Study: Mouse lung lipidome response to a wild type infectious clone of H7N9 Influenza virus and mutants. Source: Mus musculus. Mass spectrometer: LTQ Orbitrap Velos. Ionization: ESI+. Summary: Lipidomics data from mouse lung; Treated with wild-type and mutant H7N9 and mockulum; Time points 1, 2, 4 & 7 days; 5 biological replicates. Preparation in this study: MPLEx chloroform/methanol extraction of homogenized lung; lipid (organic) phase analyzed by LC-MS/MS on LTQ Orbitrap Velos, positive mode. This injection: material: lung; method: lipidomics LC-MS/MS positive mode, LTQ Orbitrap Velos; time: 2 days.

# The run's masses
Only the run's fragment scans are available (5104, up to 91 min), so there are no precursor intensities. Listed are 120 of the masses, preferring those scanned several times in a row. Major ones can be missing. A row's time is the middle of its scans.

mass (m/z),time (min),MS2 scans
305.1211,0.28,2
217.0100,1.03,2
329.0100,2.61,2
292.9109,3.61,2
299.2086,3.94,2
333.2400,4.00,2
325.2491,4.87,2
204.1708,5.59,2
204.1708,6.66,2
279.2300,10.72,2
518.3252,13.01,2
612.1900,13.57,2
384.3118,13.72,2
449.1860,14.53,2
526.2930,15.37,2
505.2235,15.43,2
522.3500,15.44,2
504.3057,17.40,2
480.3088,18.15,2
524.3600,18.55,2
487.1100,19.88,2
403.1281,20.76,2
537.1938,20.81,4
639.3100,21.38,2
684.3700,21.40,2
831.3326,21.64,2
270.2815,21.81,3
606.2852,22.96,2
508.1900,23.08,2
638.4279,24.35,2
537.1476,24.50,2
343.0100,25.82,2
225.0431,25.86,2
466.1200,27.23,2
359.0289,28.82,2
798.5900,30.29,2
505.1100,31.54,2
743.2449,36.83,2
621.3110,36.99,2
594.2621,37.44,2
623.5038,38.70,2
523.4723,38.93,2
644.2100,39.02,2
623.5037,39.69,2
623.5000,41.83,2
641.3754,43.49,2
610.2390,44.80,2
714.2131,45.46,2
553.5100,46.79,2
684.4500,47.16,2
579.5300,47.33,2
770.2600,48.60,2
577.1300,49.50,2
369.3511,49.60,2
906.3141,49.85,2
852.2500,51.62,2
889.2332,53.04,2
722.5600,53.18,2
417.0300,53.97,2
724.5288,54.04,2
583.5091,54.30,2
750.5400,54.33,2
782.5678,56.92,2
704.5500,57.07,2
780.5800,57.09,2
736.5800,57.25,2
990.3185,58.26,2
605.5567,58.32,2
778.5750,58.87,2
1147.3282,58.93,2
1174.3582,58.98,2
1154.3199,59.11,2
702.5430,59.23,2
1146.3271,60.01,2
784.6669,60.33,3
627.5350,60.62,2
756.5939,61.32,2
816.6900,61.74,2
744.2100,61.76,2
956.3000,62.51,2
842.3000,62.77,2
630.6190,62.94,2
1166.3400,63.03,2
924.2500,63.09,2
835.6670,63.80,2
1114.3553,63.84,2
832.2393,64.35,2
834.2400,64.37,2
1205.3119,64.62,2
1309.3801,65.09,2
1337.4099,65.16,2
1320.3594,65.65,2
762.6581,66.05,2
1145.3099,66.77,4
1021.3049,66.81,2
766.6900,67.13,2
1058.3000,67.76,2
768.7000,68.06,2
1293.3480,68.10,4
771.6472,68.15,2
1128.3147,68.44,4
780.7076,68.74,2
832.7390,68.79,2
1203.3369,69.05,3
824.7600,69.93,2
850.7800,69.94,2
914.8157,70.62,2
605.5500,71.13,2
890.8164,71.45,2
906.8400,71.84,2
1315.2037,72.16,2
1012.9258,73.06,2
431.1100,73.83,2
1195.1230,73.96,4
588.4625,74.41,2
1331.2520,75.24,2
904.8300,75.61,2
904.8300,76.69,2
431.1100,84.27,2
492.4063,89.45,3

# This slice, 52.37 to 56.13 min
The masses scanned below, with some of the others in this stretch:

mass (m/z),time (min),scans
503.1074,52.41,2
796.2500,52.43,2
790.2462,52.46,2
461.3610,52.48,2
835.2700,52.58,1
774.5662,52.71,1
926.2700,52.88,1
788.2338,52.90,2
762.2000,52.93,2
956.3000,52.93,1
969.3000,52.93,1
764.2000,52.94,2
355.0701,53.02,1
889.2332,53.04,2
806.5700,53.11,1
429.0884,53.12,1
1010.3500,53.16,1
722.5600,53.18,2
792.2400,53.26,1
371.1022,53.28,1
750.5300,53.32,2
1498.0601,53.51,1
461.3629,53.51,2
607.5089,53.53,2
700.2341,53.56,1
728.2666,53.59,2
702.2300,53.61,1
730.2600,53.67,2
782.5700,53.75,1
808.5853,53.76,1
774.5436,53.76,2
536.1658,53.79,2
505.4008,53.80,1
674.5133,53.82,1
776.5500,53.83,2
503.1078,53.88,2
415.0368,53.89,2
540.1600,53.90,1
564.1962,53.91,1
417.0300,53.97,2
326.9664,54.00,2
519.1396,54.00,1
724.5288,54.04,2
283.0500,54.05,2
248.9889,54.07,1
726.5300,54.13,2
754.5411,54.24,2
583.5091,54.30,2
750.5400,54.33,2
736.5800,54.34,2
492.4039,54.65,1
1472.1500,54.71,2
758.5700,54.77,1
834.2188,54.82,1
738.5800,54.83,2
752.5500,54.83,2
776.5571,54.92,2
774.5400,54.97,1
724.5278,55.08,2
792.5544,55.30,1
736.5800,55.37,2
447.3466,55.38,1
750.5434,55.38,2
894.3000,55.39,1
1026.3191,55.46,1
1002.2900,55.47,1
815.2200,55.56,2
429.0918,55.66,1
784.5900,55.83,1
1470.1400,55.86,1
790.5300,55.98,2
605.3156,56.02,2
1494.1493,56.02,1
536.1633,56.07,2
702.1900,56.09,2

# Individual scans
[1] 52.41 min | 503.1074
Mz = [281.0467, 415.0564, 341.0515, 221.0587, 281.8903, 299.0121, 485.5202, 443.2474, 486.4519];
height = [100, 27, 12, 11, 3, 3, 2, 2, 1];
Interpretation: Reads as siloxane background ion. A better scan would help confirm this.

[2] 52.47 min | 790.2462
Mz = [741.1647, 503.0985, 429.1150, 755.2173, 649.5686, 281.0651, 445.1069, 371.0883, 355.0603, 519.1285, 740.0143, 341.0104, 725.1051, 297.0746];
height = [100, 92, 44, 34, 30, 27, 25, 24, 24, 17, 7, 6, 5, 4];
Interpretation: Reads as siloxane background ion. A better scan would help confirm this.

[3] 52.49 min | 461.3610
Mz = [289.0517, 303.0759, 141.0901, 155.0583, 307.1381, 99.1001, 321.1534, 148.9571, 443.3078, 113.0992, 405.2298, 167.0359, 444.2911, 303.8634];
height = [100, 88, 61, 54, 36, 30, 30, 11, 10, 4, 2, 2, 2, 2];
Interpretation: Best ion formula, uncertain: C29H49O4+. A better scan would help confirm this. Some main peaks are unassigned, so the spectrum may be mixed.

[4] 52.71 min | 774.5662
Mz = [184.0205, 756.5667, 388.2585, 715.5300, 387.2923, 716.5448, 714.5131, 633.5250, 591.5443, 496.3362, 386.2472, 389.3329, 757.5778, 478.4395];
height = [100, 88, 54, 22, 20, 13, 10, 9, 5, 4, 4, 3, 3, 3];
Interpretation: Best ion formula, uncertain: C42H81NO9P+. A better scan would help confirm this.

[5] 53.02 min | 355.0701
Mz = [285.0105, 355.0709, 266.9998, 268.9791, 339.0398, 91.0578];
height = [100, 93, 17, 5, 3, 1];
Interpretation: Reads as siloxane background ion.

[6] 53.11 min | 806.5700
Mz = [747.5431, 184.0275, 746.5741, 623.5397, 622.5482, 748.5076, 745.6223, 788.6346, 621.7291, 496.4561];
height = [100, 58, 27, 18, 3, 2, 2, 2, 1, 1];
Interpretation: Best ion formula, uncertain: C44H82NNaO8P+. Another ion of the same compound would help confirm this.

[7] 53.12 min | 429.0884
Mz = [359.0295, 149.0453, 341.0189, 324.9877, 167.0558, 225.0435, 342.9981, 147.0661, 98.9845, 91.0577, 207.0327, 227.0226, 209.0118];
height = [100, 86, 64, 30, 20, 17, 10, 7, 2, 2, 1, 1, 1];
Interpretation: Reads as siloxane background ion.

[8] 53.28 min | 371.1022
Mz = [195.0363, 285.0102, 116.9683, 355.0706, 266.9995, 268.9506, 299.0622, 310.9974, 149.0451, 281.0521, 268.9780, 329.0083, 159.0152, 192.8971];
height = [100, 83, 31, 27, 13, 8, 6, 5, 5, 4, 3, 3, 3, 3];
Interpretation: Reads as siloxane background ion.

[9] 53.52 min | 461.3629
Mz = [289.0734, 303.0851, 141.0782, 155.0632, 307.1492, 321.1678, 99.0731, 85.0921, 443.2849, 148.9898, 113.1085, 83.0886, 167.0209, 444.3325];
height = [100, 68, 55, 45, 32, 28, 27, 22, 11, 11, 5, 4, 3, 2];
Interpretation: Best ion formula, uncertain: C29H49O4+. A better scan would help confirm this. Some main peaks are unassigned, so the spectrum may be mixed.

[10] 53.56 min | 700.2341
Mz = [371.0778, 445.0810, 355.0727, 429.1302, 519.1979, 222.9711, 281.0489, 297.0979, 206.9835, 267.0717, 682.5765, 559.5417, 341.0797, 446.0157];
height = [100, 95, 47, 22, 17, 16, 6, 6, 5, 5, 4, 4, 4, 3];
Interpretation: Formula candidates: C33H38N3O14+ 0.11.

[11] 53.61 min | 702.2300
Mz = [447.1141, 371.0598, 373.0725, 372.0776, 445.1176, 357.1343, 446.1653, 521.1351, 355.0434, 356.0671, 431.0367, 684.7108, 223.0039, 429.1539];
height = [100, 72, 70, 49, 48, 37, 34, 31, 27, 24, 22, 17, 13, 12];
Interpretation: Formula candidates: C36H36N3O12+ 0.11.

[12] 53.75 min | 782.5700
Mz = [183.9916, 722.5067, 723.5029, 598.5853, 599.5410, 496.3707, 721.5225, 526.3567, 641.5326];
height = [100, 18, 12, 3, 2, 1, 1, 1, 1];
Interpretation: Probably PC 34:1, C42H82NO8P, as [M+Na]+. A better scan would help confirm this.
Annotated peaks: m/z 183.9916 C7H5O4P+•

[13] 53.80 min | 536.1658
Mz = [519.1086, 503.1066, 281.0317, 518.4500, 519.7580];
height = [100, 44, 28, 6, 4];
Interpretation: Reads as siloxane background ion. A better scan would help confirm this.

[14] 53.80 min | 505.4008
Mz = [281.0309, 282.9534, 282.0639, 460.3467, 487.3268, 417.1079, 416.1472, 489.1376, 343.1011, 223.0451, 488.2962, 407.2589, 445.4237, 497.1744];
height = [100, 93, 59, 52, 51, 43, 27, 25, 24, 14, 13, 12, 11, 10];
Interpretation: Reads as siloxane background ion. A better scan would help confirm this.

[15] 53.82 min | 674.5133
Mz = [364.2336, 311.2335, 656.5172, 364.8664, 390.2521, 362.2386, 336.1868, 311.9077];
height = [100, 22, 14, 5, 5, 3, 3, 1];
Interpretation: Best ion formula, uncertain: C37H73NO7P+. A better scan would help confirm this.

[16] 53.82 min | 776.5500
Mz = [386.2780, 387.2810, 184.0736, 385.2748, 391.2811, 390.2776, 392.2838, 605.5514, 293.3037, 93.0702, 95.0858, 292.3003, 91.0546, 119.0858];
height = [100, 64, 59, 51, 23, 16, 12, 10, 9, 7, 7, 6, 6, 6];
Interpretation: The ion is C45H77NO7P+. The selected precursor is its M+2 isotope peak.

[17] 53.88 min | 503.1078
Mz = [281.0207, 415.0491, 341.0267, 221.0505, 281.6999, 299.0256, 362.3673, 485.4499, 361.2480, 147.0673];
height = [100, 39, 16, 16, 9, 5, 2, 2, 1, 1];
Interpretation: Reads as siloxane background ion. A better scan would help confirm this.

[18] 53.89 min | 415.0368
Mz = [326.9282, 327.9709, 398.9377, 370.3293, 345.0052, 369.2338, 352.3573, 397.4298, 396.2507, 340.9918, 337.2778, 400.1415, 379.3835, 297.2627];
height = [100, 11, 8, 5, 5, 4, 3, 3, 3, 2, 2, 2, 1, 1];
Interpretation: Reads as inorganic or metal-containing ion. A better scan would help confirm this.

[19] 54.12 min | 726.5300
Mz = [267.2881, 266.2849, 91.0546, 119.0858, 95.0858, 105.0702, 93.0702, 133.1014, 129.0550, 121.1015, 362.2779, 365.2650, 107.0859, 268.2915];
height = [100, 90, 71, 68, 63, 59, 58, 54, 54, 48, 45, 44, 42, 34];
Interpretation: Low-mass fragments fit 133.1014 C10H13+, 129.0550 C6H9O3+, 121.1015 C9H13+, 119.0858 C9H11+, 107.0859 C8H11+, 105.0702 C8H9+, 95.0858 C7H11+, 93.0702 C7H9+, 91.0546 C7H7+.

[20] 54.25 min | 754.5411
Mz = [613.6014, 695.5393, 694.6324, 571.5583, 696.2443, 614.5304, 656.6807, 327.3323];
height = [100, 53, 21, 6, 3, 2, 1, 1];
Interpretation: The ion is C42H77NO8P+. A better scan would help confirm this. Some main peaks are unassigned, so the spectrum may be mixed.

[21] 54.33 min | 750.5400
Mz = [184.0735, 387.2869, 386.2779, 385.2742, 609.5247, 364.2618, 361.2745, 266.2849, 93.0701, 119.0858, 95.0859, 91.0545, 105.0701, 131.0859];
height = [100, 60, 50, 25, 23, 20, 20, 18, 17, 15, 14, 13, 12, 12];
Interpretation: Best ion formula, uncertain: C43H77NO7P+. A better scan would help confirm this.
Annotated peaks: m/z 91.0545 C7H7+; m/z 93.0701 C7H9+; m/z 95.0859 C7H11+; m/z 105.0701 C8H9+; m/z 119.0858 C9H11+; m/z 131.0859 C10H11+; m/z 184.0735 C5H15NO4P+; m/z 266.2849 C18H36N+; m/z 361.2745 C23H37O3+; m/z 364.2618 C18H39NO4P+; m/z 385.2742 C25H37O3+; m/z 609.5247 C41H69O3+

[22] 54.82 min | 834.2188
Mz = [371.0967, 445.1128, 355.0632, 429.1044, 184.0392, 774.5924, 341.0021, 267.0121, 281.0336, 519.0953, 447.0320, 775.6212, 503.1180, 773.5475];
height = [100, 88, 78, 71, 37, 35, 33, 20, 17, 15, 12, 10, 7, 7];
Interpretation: Reads as siloxane background ion. A better scan would help confirm this.

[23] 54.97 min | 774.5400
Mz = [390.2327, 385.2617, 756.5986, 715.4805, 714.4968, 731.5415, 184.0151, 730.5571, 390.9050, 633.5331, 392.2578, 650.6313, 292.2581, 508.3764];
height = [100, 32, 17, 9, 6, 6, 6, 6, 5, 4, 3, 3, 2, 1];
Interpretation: Best ion formula, uncertain: C45H77NO7P+. A better scan would help confirm this.
Annotated peaks: m/z 385.2617 C24H35NO3+•; m/z 390.2327 C23H35O3P+•; m/z 730.5571 C44H77NO5P+ loss of CO2; m/z 731.5415 C44H76O6P+ loss of HNCO

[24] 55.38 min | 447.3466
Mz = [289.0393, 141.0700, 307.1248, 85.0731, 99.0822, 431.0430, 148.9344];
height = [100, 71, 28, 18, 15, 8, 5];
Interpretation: Best ion formula, uncertain: C28H47O4+. Some main peaks are unassigned, so the spectrum may be mixed.

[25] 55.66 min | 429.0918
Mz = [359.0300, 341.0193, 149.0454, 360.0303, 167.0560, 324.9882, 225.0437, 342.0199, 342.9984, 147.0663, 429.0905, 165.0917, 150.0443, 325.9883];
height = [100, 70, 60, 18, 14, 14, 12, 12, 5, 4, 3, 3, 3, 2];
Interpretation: Reads as siloxane background ion.

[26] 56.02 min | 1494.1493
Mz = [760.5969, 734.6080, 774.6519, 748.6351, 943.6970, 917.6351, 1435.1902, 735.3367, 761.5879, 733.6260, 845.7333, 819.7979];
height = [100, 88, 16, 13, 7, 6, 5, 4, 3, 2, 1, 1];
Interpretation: Best ion formula, uncertain: C80H164N2NaO16P2+. Another ion of the same compound would help confirm this. Some main peaks are unassigned, so the spectrum may be mixed.

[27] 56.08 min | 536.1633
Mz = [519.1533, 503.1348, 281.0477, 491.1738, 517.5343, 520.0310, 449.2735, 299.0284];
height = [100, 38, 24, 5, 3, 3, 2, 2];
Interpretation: Reads as siloxane background ion. A better scan would help confirm this.

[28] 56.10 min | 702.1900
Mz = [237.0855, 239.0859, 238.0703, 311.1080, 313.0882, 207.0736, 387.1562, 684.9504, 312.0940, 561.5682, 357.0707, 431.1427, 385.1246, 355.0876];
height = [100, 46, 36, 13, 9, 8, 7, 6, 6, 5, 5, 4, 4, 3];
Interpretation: No confident match or formula.

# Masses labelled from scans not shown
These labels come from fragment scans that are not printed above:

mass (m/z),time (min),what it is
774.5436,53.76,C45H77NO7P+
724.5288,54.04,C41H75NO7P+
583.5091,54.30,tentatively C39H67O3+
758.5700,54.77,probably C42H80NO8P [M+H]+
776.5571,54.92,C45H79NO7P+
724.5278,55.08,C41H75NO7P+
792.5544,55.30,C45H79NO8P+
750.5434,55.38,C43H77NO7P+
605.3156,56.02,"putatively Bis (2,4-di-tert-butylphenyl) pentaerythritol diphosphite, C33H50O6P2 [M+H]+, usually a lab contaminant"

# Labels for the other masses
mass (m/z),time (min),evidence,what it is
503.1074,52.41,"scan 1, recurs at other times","probably a siloxane background ion (perhaps background, or a peak's tail)"
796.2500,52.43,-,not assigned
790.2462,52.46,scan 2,probably a siloxane background ion
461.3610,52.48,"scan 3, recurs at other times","tentatively C29H49O4+ (the spectrum may be mixed) (perhaps background, or a peak's tail)"
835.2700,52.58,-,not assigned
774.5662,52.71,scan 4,tentatively C42H81NO9P+
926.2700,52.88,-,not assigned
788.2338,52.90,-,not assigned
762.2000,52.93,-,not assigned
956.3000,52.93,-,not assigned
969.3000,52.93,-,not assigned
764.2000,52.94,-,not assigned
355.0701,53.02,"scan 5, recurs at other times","probably a siloxane background ion (perhaps background, or a peak's tail)"
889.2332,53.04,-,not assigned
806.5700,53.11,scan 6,tentatively C44H82NNaO8P+
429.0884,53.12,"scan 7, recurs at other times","probably a siloxane background ion (perhaps background, or a peak's tail)"
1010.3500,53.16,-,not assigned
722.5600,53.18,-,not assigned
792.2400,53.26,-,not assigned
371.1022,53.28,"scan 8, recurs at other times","probably a siloxane background ion (perhaps background, or a peak's tail)"
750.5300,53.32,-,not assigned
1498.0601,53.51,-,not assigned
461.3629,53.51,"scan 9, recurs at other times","tentatively C29H49O4+ (the spectrum may be mixed) (perhaps background, or a peak's tail)"
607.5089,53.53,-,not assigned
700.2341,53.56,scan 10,not assigned
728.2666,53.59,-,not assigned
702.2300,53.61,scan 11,not assigned
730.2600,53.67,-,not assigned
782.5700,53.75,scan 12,"likely PC 34:1, C42H82NO8P [M+Na]+"
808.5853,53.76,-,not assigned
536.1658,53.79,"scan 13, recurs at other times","probably a siloxane background ion (perhaps background, or a peak's tail)"
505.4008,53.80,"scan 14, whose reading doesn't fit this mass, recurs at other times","not assigned (perhaps background, or a peak's tail)"
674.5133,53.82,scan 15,tentatively C37H73NO7P+
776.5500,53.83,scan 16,perhaps an isotope peak of C45H77NO7P+
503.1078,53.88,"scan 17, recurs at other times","probably a siloxane background ion (perhaps background, or a peak's tail)"
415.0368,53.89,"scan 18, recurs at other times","probably an inorganic or metal-containing ion (perhaps background, or a peak's tail)"
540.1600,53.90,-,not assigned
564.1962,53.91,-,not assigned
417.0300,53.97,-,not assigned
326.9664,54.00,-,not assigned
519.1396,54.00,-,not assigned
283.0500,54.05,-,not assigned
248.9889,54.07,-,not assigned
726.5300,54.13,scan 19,not assigned
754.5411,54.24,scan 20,probably C42H77NO8P+ (the spectrum may be mixed)
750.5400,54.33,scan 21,tentatively C43H77NO7P+
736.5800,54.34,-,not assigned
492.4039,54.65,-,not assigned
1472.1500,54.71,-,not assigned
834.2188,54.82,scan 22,probably a siloxane background ion
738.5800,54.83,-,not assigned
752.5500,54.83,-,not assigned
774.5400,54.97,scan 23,tentatively C45H77NO7P+
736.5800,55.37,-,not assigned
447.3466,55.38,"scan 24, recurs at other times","tentatively C28H47O4+ (the spectrum may be mixed) (perhaps background, or a peak's tail)"
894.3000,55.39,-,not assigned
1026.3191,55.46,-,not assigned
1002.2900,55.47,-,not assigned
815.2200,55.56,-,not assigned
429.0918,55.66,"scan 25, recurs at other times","probably a siloxane background ion (perhaps background, or a peak's tail)"
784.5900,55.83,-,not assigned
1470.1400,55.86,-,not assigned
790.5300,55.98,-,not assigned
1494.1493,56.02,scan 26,tentatively C80H164N2NaO16P2+ (the spectrum may be mixed)
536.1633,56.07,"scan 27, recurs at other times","probably a siloxane background ion (perhaps background, or a peak's tail)"
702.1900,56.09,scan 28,not assigned